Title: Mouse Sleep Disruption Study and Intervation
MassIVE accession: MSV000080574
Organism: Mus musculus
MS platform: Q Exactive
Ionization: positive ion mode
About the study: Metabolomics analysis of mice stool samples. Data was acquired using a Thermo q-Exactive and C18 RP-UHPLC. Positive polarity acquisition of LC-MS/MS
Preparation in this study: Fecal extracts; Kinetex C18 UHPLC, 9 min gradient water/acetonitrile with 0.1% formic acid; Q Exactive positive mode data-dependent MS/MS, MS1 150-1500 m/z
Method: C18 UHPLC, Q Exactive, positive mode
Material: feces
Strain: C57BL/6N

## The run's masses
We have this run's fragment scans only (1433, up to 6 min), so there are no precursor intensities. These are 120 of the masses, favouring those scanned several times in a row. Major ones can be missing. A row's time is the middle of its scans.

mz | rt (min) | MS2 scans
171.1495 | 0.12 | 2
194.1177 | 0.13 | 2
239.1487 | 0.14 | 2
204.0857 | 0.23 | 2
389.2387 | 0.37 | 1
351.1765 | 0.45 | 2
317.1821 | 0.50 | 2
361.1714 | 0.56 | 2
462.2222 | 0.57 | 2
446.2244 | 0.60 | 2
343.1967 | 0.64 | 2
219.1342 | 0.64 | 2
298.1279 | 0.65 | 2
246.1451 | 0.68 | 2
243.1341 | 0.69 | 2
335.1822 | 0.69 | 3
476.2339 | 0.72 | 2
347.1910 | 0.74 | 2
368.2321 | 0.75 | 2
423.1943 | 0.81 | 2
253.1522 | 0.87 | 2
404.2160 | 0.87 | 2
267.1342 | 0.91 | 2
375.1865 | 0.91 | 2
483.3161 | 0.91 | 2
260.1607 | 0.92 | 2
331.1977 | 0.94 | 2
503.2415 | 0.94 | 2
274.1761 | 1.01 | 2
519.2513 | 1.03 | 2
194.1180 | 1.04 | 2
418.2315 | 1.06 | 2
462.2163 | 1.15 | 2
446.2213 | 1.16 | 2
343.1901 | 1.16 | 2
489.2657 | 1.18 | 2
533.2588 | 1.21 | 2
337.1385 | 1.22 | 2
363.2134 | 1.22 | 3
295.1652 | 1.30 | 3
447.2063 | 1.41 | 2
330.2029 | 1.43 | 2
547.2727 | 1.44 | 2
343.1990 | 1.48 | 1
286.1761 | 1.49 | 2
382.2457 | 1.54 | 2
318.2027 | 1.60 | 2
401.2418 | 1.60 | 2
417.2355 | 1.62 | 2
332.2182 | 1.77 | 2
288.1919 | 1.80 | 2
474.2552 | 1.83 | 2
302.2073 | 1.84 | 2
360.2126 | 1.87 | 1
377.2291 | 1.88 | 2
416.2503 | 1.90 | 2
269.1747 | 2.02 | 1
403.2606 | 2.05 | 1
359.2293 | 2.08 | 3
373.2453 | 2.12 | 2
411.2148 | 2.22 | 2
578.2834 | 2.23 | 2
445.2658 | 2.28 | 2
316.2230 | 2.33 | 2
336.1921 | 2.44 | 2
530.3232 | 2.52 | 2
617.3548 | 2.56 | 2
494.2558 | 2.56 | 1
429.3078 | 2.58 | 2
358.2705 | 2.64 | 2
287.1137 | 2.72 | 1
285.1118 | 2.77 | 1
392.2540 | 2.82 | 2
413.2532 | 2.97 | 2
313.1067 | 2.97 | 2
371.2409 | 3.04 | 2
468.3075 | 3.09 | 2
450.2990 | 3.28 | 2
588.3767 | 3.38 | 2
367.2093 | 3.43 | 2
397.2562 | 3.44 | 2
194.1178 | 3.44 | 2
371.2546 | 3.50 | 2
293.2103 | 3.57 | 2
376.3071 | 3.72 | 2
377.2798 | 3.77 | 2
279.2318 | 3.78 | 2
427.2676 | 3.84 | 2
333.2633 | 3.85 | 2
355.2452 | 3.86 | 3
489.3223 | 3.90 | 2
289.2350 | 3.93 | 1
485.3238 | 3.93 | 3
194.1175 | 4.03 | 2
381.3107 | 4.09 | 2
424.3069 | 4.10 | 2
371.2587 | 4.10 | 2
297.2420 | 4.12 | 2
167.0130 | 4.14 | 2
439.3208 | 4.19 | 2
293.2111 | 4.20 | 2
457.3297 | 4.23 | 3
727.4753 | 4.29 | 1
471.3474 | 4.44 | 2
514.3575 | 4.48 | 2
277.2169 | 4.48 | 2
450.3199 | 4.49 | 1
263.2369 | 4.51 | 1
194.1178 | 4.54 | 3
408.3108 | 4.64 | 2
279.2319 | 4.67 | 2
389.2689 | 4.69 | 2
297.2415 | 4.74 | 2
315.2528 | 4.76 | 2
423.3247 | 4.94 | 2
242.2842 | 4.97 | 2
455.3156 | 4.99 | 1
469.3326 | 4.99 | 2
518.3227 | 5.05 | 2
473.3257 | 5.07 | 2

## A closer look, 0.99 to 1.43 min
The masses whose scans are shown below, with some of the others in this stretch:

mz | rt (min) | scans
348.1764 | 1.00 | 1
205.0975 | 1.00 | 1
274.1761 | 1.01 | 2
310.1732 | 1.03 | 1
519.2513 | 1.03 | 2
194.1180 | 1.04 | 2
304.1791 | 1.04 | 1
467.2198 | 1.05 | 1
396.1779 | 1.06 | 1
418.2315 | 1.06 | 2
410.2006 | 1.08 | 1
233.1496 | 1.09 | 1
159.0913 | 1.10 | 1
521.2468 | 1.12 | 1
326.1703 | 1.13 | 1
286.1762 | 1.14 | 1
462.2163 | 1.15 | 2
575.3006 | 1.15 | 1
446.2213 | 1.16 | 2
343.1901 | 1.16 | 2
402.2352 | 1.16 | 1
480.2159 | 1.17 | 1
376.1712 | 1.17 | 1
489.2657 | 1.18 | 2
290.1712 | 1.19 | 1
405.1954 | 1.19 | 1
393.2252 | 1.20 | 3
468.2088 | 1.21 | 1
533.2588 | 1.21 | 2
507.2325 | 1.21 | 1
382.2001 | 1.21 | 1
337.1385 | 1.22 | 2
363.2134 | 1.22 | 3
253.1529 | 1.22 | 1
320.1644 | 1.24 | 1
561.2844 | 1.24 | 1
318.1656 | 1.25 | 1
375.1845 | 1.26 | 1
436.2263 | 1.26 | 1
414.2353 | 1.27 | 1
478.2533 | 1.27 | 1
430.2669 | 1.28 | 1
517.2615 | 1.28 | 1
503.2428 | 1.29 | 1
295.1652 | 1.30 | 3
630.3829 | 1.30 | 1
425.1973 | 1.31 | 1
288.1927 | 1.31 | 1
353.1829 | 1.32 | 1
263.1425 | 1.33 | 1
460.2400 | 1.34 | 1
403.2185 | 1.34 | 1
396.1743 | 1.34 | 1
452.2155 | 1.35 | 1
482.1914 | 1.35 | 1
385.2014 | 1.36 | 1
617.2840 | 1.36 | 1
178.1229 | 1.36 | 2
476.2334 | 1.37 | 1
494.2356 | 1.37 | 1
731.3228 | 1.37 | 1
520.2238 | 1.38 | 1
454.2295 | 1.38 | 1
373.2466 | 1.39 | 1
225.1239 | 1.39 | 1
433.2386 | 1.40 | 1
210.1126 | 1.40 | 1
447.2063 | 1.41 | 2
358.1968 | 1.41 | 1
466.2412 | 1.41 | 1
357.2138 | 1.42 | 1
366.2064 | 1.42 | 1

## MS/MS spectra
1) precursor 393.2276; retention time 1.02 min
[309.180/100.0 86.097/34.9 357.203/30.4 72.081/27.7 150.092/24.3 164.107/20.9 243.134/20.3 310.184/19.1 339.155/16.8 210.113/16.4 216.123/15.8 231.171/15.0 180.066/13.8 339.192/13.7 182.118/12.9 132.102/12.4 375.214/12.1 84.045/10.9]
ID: Low-mass fragments fit 86.097 C5H12N+, 84.045 C4H6NO+, 72.081 C4H10N+. Commonly read as 86.097 (leucine or isoleucine immonium), though other structures fit. No confident formula. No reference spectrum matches.

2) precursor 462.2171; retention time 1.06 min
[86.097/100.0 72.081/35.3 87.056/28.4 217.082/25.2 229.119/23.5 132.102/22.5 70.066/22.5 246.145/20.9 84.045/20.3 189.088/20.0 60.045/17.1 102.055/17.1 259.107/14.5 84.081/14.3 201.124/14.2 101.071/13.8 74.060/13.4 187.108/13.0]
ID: Low-mass fragments fit 102.055 C4H8NO2+, 101.071 C4H9N2O+, 87.056 C3H7N2O+, 86.097 C5H12N+, 84.081 C5H10N+, 84.045 C4H6NO+, 74.060 C3H8NO+, 72.081 C4H10N+, 70.066 C4H8N+, 60.045 C2H6NO+. Commonly read as 86.097 (leucine or isoleucine immonium), 84.045 (glutamate or glutamine fragment), 70.066 (proline immonium), though other structures fit. No confident formula. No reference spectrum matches.

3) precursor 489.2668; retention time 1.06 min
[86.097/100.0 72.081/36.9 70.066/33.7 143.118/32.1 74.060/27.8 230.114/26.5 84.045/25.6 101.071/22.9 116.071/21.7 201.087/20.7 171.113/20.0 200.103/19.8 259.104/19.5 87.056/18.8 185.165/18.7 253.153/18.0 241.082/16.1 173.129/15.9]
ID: Ion C20H37N6O8+, likely [M+H]+ of C20H36N6O8; structure open. Confidence 0.76.
Annotated peaks:
  m/z 70.066 C4H8N+
  m/z 72.081 C4H10N+
  m/z 74.060 C3H8NO+
  m/z 84.045 C4H6NO+
  m/z 86.097 C5H12N+
  m/z 87.056 C3H7N2O+
  m/z 101.071 C4H9N2O+
  m/z 116.071 C5H10NO2+
  m/z 143.118 C7H15N2O+
  m/z 171.113 C8H15N2O2+
  m/z 173.129 C8H17N2O2+
  m/z 185.165 C10H21N2O+
  m/z 200.103 C8H14N3O3+
  m/z 230.114 C9H16N3O4+
  m/z 241.082 C10H13N2O5+
  m/z 259.104 C9H15N4O5+

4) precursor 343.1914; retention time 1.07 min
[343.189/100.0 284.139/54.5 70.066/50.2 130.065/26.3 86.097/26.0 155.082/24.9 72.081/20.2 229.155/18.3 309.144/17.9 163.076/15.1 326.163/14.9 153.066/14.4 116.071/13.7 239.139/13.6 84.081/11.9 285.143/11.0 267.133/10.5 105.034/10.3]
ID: Low-mass fragments fit 130.065 C9H8N+, 116.071 C5H10NO2+, 86.097 C5H12N+, 84.081 C5H10N+, 72.081 C4H10N+, 70.066 C4H8N+. Commonly read as 130.065 (indole methylene), 86.097 (leucine or isoleucine immonium), 84.081 (lysine or pipecolate immonium), though other structures fit. No confident formula. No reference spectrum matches.

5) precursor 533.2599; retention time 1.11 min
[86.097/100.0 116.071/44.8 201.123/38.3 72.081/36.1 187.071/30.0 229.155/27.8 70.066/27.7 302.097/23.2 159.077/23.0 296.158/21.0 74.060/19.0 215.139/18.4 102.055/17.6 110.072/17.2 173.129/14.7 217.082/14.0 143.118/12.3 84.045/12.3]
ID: Ion formula probably C26H37N4O8+. This ion alone may not settle the call. Confidence 0.52.
Annotated peaks:
  m/z 70.066 C4H8N+
  m/z 72.081 C4H10N+
  m/z 74.060 C3H8NO+
  m/z 84.045 C4H6NO+
  m/z 86.097 C5H12N+
  m/z 102.055 C4H8NO2+
  m/z 110.072 C5H8N3+
  m/z 116.071 C5H10NO2+
  m/z 143.118 C7H15N2O+
  m/z 159.077 C6H11N2O3+
  m/z 173.129 C8H17N2O2+
  m/z 187.071 C7H11N2O4+
  m/z 201.123 C9H17N2O3+
  m/z 215.139 C10H19N2O3+
  m/z 217.082 C8H13N2O5+
  m/z 229.155 C11H21N2O3+
  m/z 302.097 C11H16N3O7+

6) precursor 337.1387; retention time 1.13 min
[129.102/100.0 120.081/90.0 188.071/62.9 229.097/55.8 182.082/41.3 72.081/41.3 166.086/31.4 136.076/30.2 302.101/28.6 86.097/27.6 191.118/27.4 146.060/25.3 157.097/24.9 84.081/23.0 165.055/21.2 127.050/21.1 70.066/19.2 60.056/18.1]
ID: Neutral losses: H2O + NH3 to 302.101. Ranked ion formulas (unconfirmed): C16H21N2O6+ 0.55. If right, neutral C16H20N2O6, [M+H]+. Under C16H21N2O6+: fragments: 302.101 C16H16NO5+, 229.097 C13H13N2O2+, 191.118 C11H15N2O+, 188.071 C11H10NO2+, 182.082 C9H12NO3+, 166.086 C9H12NO2+, 165.055 C9H9O3+, 157.097 C7H13N2O2+, 146.060 C9H8NO+, 136.076 C8H10NO+, 129.102 C6H13N2O+, 127.050 C5H7N2O2+, 86.097 C5H12N+, 84.081 C5H10N+, 72.081 C4H10N+, 70.066 C4H8N+. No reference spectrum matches.

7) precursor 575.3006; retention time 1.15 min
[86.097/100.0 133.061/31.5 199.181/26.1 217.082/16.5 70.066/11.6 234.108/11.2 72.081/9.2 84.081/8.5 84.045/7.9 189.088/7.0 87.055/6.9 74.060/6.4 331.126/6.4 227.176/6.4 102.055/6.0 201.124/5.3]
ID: Ion C24H43N6O10+, likely [M+H]+ of C24H42N6O10; structure open. Confidence 0.99.
Annotated peaks:
  m/z 70.066 C4H8N+
  m/z 72.081 C4H10N+
  m/z 74.060 C3H8NO+
  m/z 84.045 C4H6NO+
  m/z 84.081 C5H10N+
  m/z 86.097 C5H12N+
  m/z 87.055 C3H7N2O+
  m/z 102.055 C4H8NO2+
  m/z 133.061 C4H9N2O3+
  m/z 199.181 C11H23N2O+
  m/z 201.124 C9H17N2O3+
  m/z 217.082 C8H13N2O5+
  m/z 227.176 C12H23N2O2+
  m/z 234.108 C8H16N3O5+
  m/z 331.126 C12H19N4O7+

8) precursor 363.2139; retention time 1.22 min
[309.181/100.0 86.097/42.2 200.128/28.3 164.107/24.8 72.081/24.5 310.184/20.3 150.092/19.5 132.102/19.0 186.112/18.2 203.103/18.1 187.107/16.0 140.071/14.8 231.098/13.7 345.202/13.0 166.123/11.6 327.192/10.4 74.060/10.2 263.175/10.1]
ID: Ion C16H31N2O7+, likely [M+H]+ of C16H30N2O7; structure open. Confidence 0.78.
Annotated peaks:
  m/z 72.081 C4H10N+
  m/z 74.060 C3H8NO+
  m/z 86.097 C5H12N+
  m/z 132.102 C6H14NO2+
  m/z 140.071 C7H10NO2+
  m/z 150.092 C9H12NO+
  m/z 164.107 C10H14NO+
  m/z 166.123 C10H16NO+ (C6H15NO6 lost)
  m/z 186.112 C9H16NO3+ (C7H15NO4 lost)
  m/z 187.107 C8H15N2O3+ (C8H16O4 lost)
  m/z 200.128 C10H18NO3+ (C6H13NO4 lost)
  m/z 203.103 C8H15N2O4+ (C8H16O3 lost)
  m/z 231.098 C9H15N2O5+ (C7H16O2 lost)
  m/z 263.175 C15H23N2O2+
  m/z 309.181 C16H25N2O4+ (3 H2O lost)
  m/z 327.192 C16H27N2O5+ (2 H2O lost)
  m/z 345.202 C16H29N2O6+ (H2O lost)

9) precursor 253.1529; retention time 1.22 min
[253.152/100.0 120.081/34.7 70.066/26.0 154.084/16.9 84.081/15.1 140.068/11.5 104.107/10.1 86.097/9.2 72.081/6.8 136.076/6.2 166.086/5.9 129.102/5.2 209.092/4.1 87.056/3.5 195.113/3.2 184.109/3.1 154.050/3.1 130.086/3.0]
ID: Ion formula probably C11H22N2NaO3+. Confidence 0.53.
Annotated peaks:
  m/z 70.066 C4H8N+ (C7H14NNaO3 lost)
  m/z 72.081 C4H10N+ (C7H12NNaO3 lost)
  m/z 84.081 C5H10N+ (C6H12NNaO3 lost)
  m/z 86.097 C5H12N+ (C6H10NNaO3 lost)
  m/z 87.056 C3H7N2O+ (C8H15NaO2 lost)
  m/z 104.107 C5H14NO+ (C6H8NNaO2 lost)
  m/z 129.102 C6H13N2O+ (C5H9NaO2 lost)
  m/z 130.086 C6H12NO2+ (C5H10NNaO lost)
  m/z 136.076 C8H10NO+
  m/z 140.068 C5H11NNaO2+ (C6H11NO lost)
  m/z 154.084 C6H13NNaO2+ (C5H9NO lost)
  m/z 166.086 C9H12NO2+
  m/z 253.152 C11H22N2NaO3+ precursor

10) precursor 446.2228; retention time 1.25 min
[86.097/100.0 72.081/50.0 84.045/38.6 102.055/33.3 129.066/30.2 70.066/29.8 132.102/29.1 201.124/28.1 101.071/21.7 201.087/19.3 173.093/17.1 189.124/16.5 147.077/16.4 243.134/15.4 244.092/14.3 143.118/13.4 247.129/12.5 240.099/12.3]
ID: Low-mass fragments fit 147.077 C5H11N2O3+, 129.066 C5H9N2O2+, 102.055 C4H8NO2+, 101.071 C4H9N2O+, 86.097 C5H12N+, 84.045 C4H6NO+, 72.081 C4H10N+, 70.066 C4H8N+. Commonly read as 86.097 (leucine or isoleucine immonium), 84.045 (glutamate or glutamine fragment), 70.066 (proline immonium), though other structures fit. No confident formula. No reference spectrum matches.

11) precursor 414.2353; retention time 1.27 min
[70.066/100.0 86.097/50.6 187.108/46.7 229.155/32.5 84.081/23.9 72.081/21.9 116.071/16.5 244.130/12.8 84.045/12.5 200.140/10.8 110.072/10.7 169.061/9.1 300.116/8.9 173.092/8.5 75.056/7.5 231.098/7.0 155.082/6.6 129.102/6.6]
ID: Ion C18H32N5O6+, likely [M+H]+ of C18H31N5O6; structure open. Confidence 0.96.
Annotated peaks:
  m/z 70.066 C4H8N+
  m/z 72.081 C4H10N+
  m/z 75.056 C2H7N2O+
  m/z 84.045 C4H6NO+
  m/z 84.081 C5H10N+
  m/z 86.097 C5H12N+
  m/z 110.072 C5H8N3+
  m/z 116.071 C5H10NO2+
  m/z 129.102 C6H13N2O+
  m/z 155.082 C7H11N2O2+
  m/z 169.061 C7H9N2O3+
  m/z 173.092 C7H13N2O3+
  m/z 187.108 C8H15N2O3+
  m/z 200.140 C9H18N3O2+
  m/z 229.155 C11H21N2O3+ (C7H11N3O3 lost)
  m/z 231.098 C9H15N2O5+ (C9H17N3O lost)
  m/z 244.130 C10H18N3O4+ (C8H14N2O2 lost)

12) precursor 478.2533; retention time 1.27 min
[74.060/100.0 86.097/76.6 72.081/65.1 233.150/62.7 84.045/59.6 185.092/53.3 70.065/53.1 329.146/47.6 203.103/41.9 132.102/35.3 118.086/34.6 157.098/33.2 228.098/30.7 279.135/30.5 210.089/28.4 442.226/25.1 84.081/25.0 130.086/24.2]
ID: Ion C19H36N5O9+, likely [M+H]+ of C19H35N5O9; structure open. Confidence 0.94.
Annotated peaks:
  m/z 70.065 C4H8N+
  m/z 72.081 C4H10N+
  m/z 74.060 C3H8NO+
  m/z 84.045 C4H6NO+
  m/z 84.081 C5H10N+
  m/z 86.097 C5H12N+
  m/z 118.086 C5H12NO2+
  m/z 130.086 C6H12NO2+
  m/z 132.102 C6H14NO2+
  m/z 157.098 C7H13N2O2+
  m/z 185.092 C8H13N2O3+
  m/z 203.103 C8H15N2O4+
  m/z 210.089 C9H12N3O3+
  m/z 228.098 C9H14N3O4+
  m/z 233.150 C10H21N2O4+
  m/z 329.146 C13H21N4O6+ (C6H15NO3 lost)

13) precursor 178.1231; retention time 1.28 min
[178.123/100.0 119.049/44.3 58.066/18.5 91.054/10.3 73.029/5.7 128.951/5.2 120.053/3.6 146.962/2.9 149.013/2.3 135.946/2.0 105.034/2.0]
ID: Likely trimethyl(phenacyl)azanium, C[N+](C)(C)CC(=O)c1ccccc1 (C11H16NO, [M]+). Confidence 0.76.
Candidates for C11H16NO [M]+, with the chance of each:
  trimethyl(phenacyl)azanium, C[N+](C)(C)CC(=O)c1ccccc1 (0.76)
  other (0.24)
Annotated peaks:
  m/z 58.066 C3H8N+ dimethyliminium
  m/z 91.054 C7H7+ (C4H9NO lost)
  m/z 105.034 C7H5O+ benzoyl
  m/z 119.049 C8H7O+ (C3H9N lost)
  m/z 178.123 C11H16NO+ precursor

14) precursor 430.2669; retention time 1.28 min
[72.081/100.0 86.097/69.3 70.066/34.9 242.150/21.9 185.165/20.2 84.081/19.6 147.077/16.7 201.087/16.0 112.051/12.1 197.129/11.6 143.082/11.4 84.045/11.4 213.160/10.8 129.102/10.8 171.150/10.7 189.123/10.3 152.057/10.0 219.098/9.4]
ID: Ion C19H36N5O6+, likely [M+H]+ of C19H35N5O6; structure open. Confidence 0.94.
Annotated peaks:
  m/z 70.066 C4H8N+
  m/z 72.081 C4H10N+
  m/z 84.045 C4H6NO+
  m/z 84.081 C5H10N+
  m/z 86.097 C5H12N+
  m/z 112.051 C4H6N3O+
  m/z 129.102 C6H13N2O+
  m/z 143.082 C6H11N2O2+
  m/z 147.077 C5H11N2O3+
  m/z 152.057 C5H6N5O+
  m/z 171.150 C9H19N2O+
  m/z 185.165 C10H21N2O+
  m/z 189.123 C8H17N2O3+
  m/z 197.129 C10H17N2O2+
  m/z 201.087 C8H13N2O4+
  m/z 213.160 C11H21N2O2+
  m/z 219.098 C8H15N2O5+
  m/z 242.150 C11H20N3O3+ (C8H16N2O3 lost)

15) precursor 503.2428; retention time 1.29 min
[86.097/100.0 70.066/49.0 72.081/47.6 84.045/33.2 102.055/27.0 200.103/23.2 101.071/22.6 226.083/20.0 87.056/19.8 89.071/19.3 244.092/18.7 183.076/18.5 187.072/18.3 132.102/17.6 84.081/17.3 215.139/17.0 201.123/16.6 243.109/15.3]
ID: Ion formula probably C20H35N6O9+. This scan alone may not settle the call. Confidence 0.68.
Annotated peaks:
  m/z 70.066 C4H8N+
  m/z 72.081 C4H10N+
  m/z 84.045 C4H6NO+
  m/z 84.081 C5H10N+
  m/z 86.097 C5H12N+
  m/z 87.056 C3H7N2O+
  m/z 89.071 C3H9N2O+
  m/z 101.071 C4H9N2O+
  m/z 102.055 C4H8NO2+
  m/z 132.102 C6H14NO2+
  m/z 183.076 C8H11N2O3+
  m/z 187.072 C7H11N2O4+
  m/z 200.103 C8H14N3O3+
  m/z 201.123 C9H17N2O3+
  m/z 215.139 C10H19N2O3+
  m/z 226.083 C9H12N3O4+
  m/z 244.092 C9H14N3O5+

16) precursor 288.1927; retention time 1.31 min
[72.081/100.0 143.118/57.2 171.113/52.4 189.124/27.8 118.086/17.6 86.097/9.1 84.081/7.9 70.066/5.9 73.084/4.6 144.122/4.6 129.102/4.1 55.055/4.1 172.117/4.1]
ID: [M+H]+ of C13H25N3O4; a weak lead is Val-Ala-Val, CC(NC(=O)C(N)C(C)C)C(=O)NC(C(=O)O)C(C)C or something close to it. Confidence 0.52. Likely class: Polypeptides.
Annotated peaks:
  m/z 55.055 C4H7+
  m/z 70.066 C4H8N+
  m/z 72.081 C4H10N+
  m/z 84.081 C5H10N+
  m/z 86.097 C5H12N+
  m/z 118.086 C5H12NO2+ (C8H14N2O2 lost)
  m/z 129.102 C6H13N2O+ (C7H13NO3 lost)
  m/z 143.118 C7H15N2O+ (C6H11NO3 lost)
  m/z 171.113 C8H15N2O2+ (C5H11NO2 lost)
  m/z 189.124 C8H17N2O3+ (C5H9NO lost)

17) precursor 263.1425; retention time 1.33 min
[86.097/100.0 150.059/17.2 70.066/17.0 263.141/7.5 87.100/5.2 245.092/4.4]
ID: Ion C11H23N2O3S+, likely [M+H]+ of C11H22N2O3S; structure open. Confidence 0.93.
Candidates for C11H22N2O3S [M+H]+, with the chance of each:
  Leu-met, CSCCC(NC(=O)C(N)CC(C)C)C(=O)O (0.17)
  H-Ile-Met-OH, CCC(C)C(N)C(=O)NC(CCSC)C(=O)O (0.07)
  other (0.76)
Annotated peaks:
  m/z 70.066 C4H8N+ (C7H15NO3S lost)
  m/z 86.097 C5H12N+ (C6H11NO3S lost)
  m/z 150.059 C5H12NO2S+ (C6H11NO lost)
  m/z 263.141 C11H23N2O3S+ precursor

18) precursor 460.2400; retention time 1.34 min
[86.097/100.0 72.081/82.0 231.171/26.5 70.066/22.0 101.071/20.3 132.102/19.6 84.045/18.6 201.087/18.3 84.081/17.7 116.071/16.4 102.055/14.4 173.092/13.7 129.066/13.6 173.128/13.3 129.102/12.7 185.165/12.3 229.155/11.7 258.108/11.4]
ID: Appears at about the same time as scan 12, and the two masses fit one molecule, C19H35N5O9, as [M+H]+ there and [M+H-H2O]+ here. The ion is then C19H34N5O8+.
Annotated peaks:
  m/z 70.066 C4H8N+
  m/z 72.081 C4H10N+
  m/z 84.045 C4H6NO+
  m/z 84.081 C5H10N+
  m/z 86.097 C5H12N+
  m/z 101.071 C4H9N2O+
  m/z 102.055 C4H8NO2+
  m/z 116.071 C5H10NO2+
  m/z 129.066 C5H9N2O2+
  m/z 129.102 C6H13N2O+
  m/z 132.102 C6H14NO2+
  m/z 173.092 C7H13N2O3+
  m/z 173.128 C8H17N2O2+
  m/z 185.165 C10H21N2O+
  m/z 201.087 C8H13N2O4+
  m/z 229.155 C11H21N2O3+
  m/z 231.171 C11H23N2O3+
  m/z 258.108 C10H16N3O5+

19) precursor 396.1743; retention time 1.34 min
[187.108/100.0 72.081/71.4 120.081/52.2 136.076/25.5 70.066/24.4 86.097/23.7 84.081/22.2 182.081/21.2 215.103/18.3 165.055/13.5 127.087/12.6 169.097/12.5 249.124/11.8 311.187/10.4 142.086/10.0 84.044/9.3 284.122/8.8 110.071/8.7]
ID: [M+H]+ of C18H25N3O7; a weak lead is Asp-Val-Tyr, CC(C)C(NC(=O)C(N)CC(=O)O)C(=O)NC(Cc1ccc(O)cc1)C(=O)O or something close to it. Confidence 0.59.
Annotated peaks:
  m/z 70.066 C4H8N+
  m/z 72.081 C4H10N+
  m/z 84.044 C4H6NO+
  m/z 84.081 C5H10N+
  m/z 86.097 C5H12N+
  m/z 110.071 C5H8N3+
  m/z 127.087 C6H11N2O+
  m/z 136.076 C8H10NO+
  m/z 142.086 C7H12NO2+
  m/z 165.055 C9H9O3+
  m/z 169.097 C8H13N2O2+
  m/z 182.081 C9H12NO3+
  m/z 187.108 C8H15N2O3+
  m/z 215.103 C9H15N2O4+ (C9H11NO3 lost)
  m/z 249.124 C13H17N2O3+ (C5H9NO4 lost)

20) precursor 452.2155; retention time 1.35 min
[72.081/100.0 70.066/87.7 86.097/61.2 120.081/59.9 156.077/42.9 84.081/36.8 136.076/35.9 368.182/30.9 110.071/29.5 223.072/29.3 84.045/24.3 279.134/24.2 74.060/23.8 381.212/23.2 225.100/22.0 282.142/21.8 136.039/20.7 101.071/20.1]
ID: Low-mass fragments fit 101.071 C4H9N2O+, 86.097 C5H12N+, 84.081 C5H10N+, 84.045 C4H6NO+, 74.060 C3H8NO+, 72.081 C4H10N+, 70.066 C4H8N+. Commonly read as 86.097 (leucine or isoleucine immonium), 84.081 (lysine or pipecolate immonium), 84.045 (glutamate or glutamine fragment), though other structures fit. No confident formula. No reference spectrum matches.

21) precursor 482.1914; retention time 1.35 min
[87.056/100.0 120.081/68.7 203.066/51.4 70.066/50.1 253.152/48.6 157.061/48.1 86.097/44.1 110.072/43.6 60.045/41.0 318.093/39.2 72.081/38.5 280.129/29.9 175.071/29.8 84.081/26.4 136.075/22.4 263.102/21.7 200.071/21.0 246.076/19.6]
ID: Low-mass fragments fit 157.061 C6H9N2O3+, 87.056 C3H7N2O+, 86.097 C5H12N+, 84.081 C5H10N+, 72.081 C4H10N+, 70.066 C4H8N+, 60.045 C2H6NO+. Commonly read as 86.097 (leucine or isoleucine immonium), 84.081 (lysine or pipecolate immonium), 70.066 (proline immonium), though other structures fit. No confident formula. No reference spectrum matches.

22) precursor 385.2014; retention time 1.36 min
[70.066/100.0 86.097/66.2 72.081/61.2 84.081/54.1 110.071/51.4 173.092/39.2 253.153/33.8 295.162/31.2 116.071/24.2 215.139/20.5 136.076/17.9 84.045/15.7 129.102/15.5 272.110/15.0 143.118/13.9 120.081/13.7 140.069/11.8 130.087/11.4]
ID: Low-mass fragments fit 136.076 C8H10NO+, 116.071 C5H10NO2+, 86.097 C5H12N+, 84.081 C5H10N+, 84.045 C4H6NO+, 72.081 C4H10N+, 70.066 C4H8N+. Commonly read as 136.076 (tyrosine immonium), 86.097 (leucine or isoleucine immonium), 84.081 (lysine or pipecolate immonium), though other structures fit. No confident formula. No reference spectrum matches.

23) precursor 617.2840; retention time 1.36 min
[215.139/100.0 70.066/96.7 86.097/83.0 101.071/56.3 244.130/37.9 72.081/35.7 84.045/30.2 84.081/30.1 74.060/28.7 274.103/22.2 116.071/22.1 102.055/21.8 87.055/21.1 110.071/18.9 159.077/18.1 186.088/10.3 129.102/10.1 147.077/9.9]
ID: Low-mass fragments fit 147.077 C5H11N2O3+, 116.071 C5H10NO2+, 110.071 C5H8N3+, 102.055 C4H8NO2+, 101.071 C4H9N2O+, 87.055 C3H7N2O+, 86.097 C5H12N+, 84.081 C5H10N+, 84.045 C4H6NO+, 74.060 C3H8NO+, 72.081 C4H10N+, 70.066 C4H8N+. Commonly read as 110.071 (histidine immonium), 86.097 (leucine or isoleucine immonium), 84.081 (lysine or pipecolate immonium), though other structures fit. No confident formula. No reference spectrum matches.

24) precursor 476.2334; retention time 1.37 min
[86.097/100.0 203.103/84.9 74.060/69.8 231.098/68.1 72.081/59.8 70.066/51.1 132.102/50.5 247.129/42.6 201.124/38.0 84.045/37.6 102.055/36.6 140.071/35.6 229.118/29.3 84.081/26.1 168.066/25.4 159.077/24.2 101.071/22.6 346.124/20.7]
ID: Ion formula probably C19H34N5O9+. Confidence 0.53.
Annotated peaks:
  m/z 70.066 C4H8N+
  m/z 72.081 C4H10N+
  m/z 74.060 C3H8NO+
  m/z 84.045 C4H6NO+
  m/z 84.081 C5H10N+
  m/z 86.097 C5H12N+
  m/z 101.071 C4H9N2O+
  m/z 102.055 C4H8NO2+
  m/z 132.102 C6H14NO2+
  m/z 140.071 C7H10NO2+
  m/z 159.077 C6H11N2O3+
  m/z 168.066 C8H10NO3+
  m/z 201.124 C9H17N2O3+
  m/z 203.103 C8H15N2O4+
  m/z 229.118 C10H17N2O4+
  m/z 231.098 C9H15N2O5+
  m/z 247.129 C10H19N2O5+
  m/z 346.124 C13H20N3O8+ (C6H14N2O lost)

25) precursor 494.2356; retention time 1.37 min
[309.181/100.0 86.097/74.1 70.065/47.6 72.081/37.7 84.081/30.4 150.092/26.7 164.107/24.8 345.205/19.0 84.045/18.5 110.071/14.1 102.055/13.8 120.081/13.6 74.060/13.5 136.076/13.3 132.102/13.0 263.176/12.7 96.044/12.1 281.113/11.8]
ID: Low-mass fragments fit 150.092 C9H12NO+, 102.055 C4H8NO2+, 86.097 C5H12N+, 84.081 C5H10N+, 84.045 C4H6NO+, 74.060 C3H8NO+, 72.081 C4H10N+, 70.065 C4H8N+. Commonly read as 86.097 (leucine or isoleucine immonium), 84.081 (lysine or pipecolate immonium), 84.045 (glutamate or glutamine fragment), though other structures fit. No confident formula. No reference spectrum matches.

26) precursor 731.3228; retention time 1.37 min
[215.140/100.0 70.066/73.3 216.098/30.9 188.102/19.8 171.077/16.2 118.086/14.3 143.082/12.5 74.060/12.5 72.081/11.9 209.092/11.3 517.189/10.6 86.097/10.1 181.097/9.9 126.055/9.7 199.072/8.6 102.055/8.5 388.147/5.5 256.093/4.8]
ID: Ion C29H47N8O14+, likely [M+H]+ of C29H46N8O14; structure open. Confidence 0.77.
Annotated peaks:
  m/z 70.066 C4H8N+
  m/z 72.081 C4H10N+
  m/z 74.060 C3H8NO+
  m/z 86.097 C5H12N+
  m/z 102.055 C4H8NO2+
  m/z 118.086 C5H12NO2+
  m/z 126.055 C6H8NO2+
  m/z 143.082 C6H11N2O2+
  m/z 171.077 C7H11N2O3+
  m/z 181.097 C9H13N2O2+
  m/z 188.102 C7H14N3O3+
  m/z 209.092 C10H13N2O3+
  m/z 215.140 C10H19N2O3+
  m/z 256.093 C10H14N3O5+

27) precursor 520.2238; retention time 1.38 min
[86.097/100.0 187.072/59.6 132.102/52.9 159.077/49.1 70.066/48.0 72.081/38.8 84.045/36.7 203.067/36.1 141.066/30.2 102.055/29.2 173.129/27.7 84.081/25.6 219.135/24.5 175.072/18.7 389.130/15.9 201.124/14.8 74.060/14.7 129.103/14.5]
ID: Ion C20H34N5O11+, likely [M+H]+ of C20H33N5O11; structure open. Confidence 0.99.
Annotated peaks:
  m/z 70.066 C4H8N+
  m/z 72.081 C4H10N+
  m/z 74.060 C3H8NO+
  m/z 84.045 C4H6NO+
  m/z 84.081 C5H10N+
  m/z 86.097 C5H12N+
  m/z 102.055 C4H8NO2+
  m/z 129.103 C6H13N2O+
  m/z 132.102 C6H14NO2+
  m/z 141.066 C6H9N2O2+
  m/z 159.077 C6H11N2O3+
  m/z 173.129 C8H17N2O2+
  m/z 175.072 C6H11N2O4+
  m/z 187.072 C7H11N2O4+
  m/z 201.124 C9H17N2O3+
  m/z 203.067 C7H11N2O5+
  m/z 219.135 C9H19N2O4+
  m/z 389.130 C14H21N4O9+ (C6H13NO2 lost)

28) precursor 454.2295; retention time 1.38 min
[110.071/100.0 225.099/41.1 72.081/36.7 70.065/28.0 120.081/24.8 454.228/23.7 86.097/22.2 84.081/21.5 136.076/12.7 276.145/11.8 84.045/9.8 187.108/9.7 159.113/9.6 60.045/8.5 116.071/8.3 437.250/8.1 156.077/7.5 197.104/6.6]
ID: Low-mass fragments fit 136.076 C8H10NO+, 116.071 C5H10NO2+, 86.097 C5H12N+, 84.081 C5H10N+, 84.045 C4H6NO+, 72.081 C4H10N+, 70.065 C4H8N+, 60.045 C2H6NO+. Commonly read as 86.097 (leucine or isoleucine immonium), 84.081 (lysine or pipecolate immonium), 70.065 (proline immonium), though other structures fit. No confident formula. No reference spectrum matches.

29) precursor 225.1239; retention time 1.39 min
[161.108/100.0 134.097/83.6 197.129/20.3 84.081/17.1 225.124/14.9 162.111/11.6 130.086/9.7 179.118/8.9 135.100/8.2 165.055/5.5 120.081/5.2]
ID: Ion C11H17N2O3+, likely [M+H]+ of C11H16N2O3; structure open. Confidence 0.81. Likely class: Carboxylic acids and derivatives.
Candidates for C11H16N2O3 [M+H]+, with the chance of each:
  2-amino-6-(2-formylpyrrol-1-yl)hexanoic acid, NC(CCCCn1cccc1C=O)C(=O)O (0.20)
  O=CNC(CCCCn1cccc1)C(=O)O (in silico) (0.05)
  other (0.75)
Annotated peaks:
  m/z 84.081 C5H10N+ (C6H7NO3 lost)
  m/z 130.086 C6H12NO2+ (C5H5NO lost)
  m/z 134.097 C9H12N+ (C2H5NO3 lost)
  m/z 161.108 C10H13N2+ (CH2O2 + H2O lost)
  m/z 165.055 C9H9O3+ (C2H8N2 lost)
  m/z 179.118 C10H15N2O+ (CH2O2 lost)
  m/z 197.129 C10H17N2O2+ (CO lost)
  m/z 225.124 C11H17N2O3+ precursor

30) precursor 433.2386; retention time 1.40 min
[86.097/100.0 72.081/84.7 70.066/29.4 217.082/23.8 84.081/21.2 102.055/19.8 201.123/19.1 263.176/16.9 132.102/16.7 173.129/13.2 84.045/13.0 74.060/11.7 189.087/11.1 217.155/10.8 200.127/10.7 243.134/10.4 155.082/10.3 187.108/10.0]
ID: Ion formula probably C20H37N2O6S+. The call may need more than this one scan. Confidence 0.54.
Annotated peaks:
  m/z 70.066 C4H8N+
  m/z 72.081 C4H10N+
  m/z 74.060 C3H8NO+
  m/z 84.045 C4H6NO+
  m/z 84.081 C5H10N+
  m/z 86.097 C5H12N+
  m/z 102.055 C4H8NO2+
  m/z 132.102 C6H14NO2+
  m/z 155.082 C7H11N2O2+
  m/z 173.129 C8H17N2O2+
  m/z 187.108 C8H15N2O3+
  m/z 189.087 C7H13N2O4+
  m/z 200.127 C10H18NO3+
  m/z 201.123 C9H17N2O3+
  m/z 217.082 C8H13N2O5+
  m/z 217.155 C10H21N2O3+
  m/z 243.134 C11H19N2O4+ (C9H18O2S lost)
  m/z 263.176 C15H23N2O2+

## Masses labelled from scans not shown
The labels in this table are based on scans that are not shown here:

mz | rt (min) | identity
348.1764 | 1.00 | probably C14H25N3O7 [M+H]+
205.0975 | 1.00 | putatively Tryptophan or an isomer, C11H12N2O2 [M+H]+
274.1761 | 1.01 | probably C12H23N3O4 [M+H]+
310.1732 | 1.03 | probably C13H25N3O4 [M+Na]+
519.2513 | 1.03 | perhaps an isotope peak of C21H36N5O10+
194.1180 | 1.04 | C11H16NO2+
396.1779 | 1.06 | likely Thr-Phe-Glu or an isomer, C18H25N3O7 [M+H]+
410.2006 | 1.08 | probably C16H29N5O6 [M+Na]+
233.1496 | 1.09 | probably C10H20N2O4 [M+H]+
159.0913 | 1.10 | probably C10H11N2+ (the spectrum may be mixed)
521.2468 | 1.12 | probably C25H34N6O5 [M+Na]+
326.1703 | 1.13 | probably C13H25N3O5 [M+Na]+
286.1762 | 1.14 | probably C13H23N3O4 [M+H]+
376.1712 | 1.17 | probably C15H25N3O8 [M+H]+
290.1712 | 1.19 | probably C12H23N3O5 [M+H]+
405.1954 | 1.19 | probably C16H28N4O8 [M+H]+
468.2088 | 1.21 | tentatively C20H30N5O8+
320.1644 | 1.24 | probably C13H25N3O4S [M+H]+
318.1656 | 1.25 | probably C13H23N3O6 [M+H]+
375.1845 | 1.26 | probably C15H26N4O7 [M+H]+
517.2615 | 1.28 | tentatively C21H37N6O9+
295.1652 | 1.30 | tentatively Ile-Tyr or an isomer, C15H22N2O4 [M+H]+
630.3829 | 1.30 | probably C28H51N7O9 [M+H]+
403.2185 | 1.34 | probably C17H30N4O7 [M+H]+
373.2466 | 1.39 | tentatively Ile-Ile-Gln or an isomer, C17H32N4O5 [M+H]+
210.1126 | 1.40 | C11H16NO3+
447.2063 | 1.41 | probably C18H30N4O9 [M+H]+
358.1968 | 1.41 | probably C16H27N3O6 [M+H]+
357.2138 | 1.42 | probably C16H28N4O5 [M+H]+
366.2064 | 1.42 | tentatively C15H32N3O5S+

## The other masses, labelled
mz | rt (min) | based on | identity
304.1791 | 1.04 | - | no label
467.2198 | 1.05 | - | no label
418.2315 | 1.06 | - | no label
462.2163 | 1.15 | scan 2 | no label
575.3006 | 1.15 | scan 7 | probably C24H42N6O10 [M+H]+
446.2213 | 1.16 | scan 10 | no label
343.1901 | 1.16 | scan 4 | no label
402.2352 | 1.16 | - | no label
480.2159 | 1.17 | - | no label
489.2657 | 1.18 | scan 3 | probably C20H36N6O8 [M+H]+
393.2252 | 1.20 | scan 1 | no label
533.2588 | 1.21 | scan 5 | tentatively C26H37N4O8+
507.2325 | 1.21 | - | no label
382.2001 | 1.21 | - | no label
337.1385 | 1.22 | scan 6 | no label
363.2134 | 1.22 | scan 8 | probably C16H30N2O7 [M+H]+
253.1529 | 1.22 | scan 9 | tentatively C11H22N2NaO3+
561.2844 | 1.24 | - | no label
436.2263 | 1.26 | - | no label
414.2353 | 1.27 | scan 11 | probably C18H31N5O6 [M+H]+
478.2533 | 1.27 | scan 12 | probably C19H35N5O9 [M+H]+
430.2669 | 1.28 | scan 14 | probably C19H35N5O6 [M+H]+
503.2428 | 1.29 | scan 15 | tentatively C20H35N6O9+
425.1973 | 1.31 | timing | probably [M+Na]+ of the molecule that gives 403.2185 (C17H30N4O7)
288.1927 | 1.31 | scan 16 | tentatively Val-Ala-Val or an isomer, C13H25N3O4 [M+H]+
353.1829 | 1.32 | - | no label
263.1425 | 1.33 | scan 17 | probably C11H22N2O3S [M+H]+
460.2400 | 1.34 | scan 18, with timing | probably [M+H-H2O]+ of the molecule that gives 478.2533 (C19H35N5O9)
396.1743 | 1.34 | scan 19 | tentatively Asp-Val-Tyr or an isomer, C18H25N3O7 [M+H]+
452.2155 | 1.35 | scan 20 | no label
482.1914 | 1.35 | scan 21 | no label
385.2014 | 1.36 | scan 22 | no label
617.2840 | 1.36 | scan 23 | no label
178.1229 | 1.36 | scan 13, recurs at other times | likely trimethyl(phenacyl)azanium, C11H16NO [M]+ (perhaps background, or a peak's tail)
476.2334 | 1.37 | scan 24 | tentatively C19H34N5O9+
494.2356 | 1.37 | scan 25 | no label
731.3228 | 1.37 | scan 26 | probably C29H46N8O14 [M+H]+
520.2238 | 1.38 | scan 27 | probably C20H33N5O11 [M+H]+
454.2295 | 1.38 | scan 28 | no label
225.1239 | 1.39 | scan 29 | probably C11H16N2O3 [M+H]+
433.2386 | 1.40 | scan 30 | tentatively C20H37N2O6S+
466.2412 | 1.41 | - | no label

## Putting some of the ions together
- At 1.27 min, 2 masses probably come from one molecule, C19H35N5O9: 478.2533 [M+H]+ and 460.2400 [M+H-H2O]+.
- At 1.34 min, 2 masses probably come from one molecule, C17H30N4O7: 403.2185 [M+H]+ and 425.1973 [M+Na]+.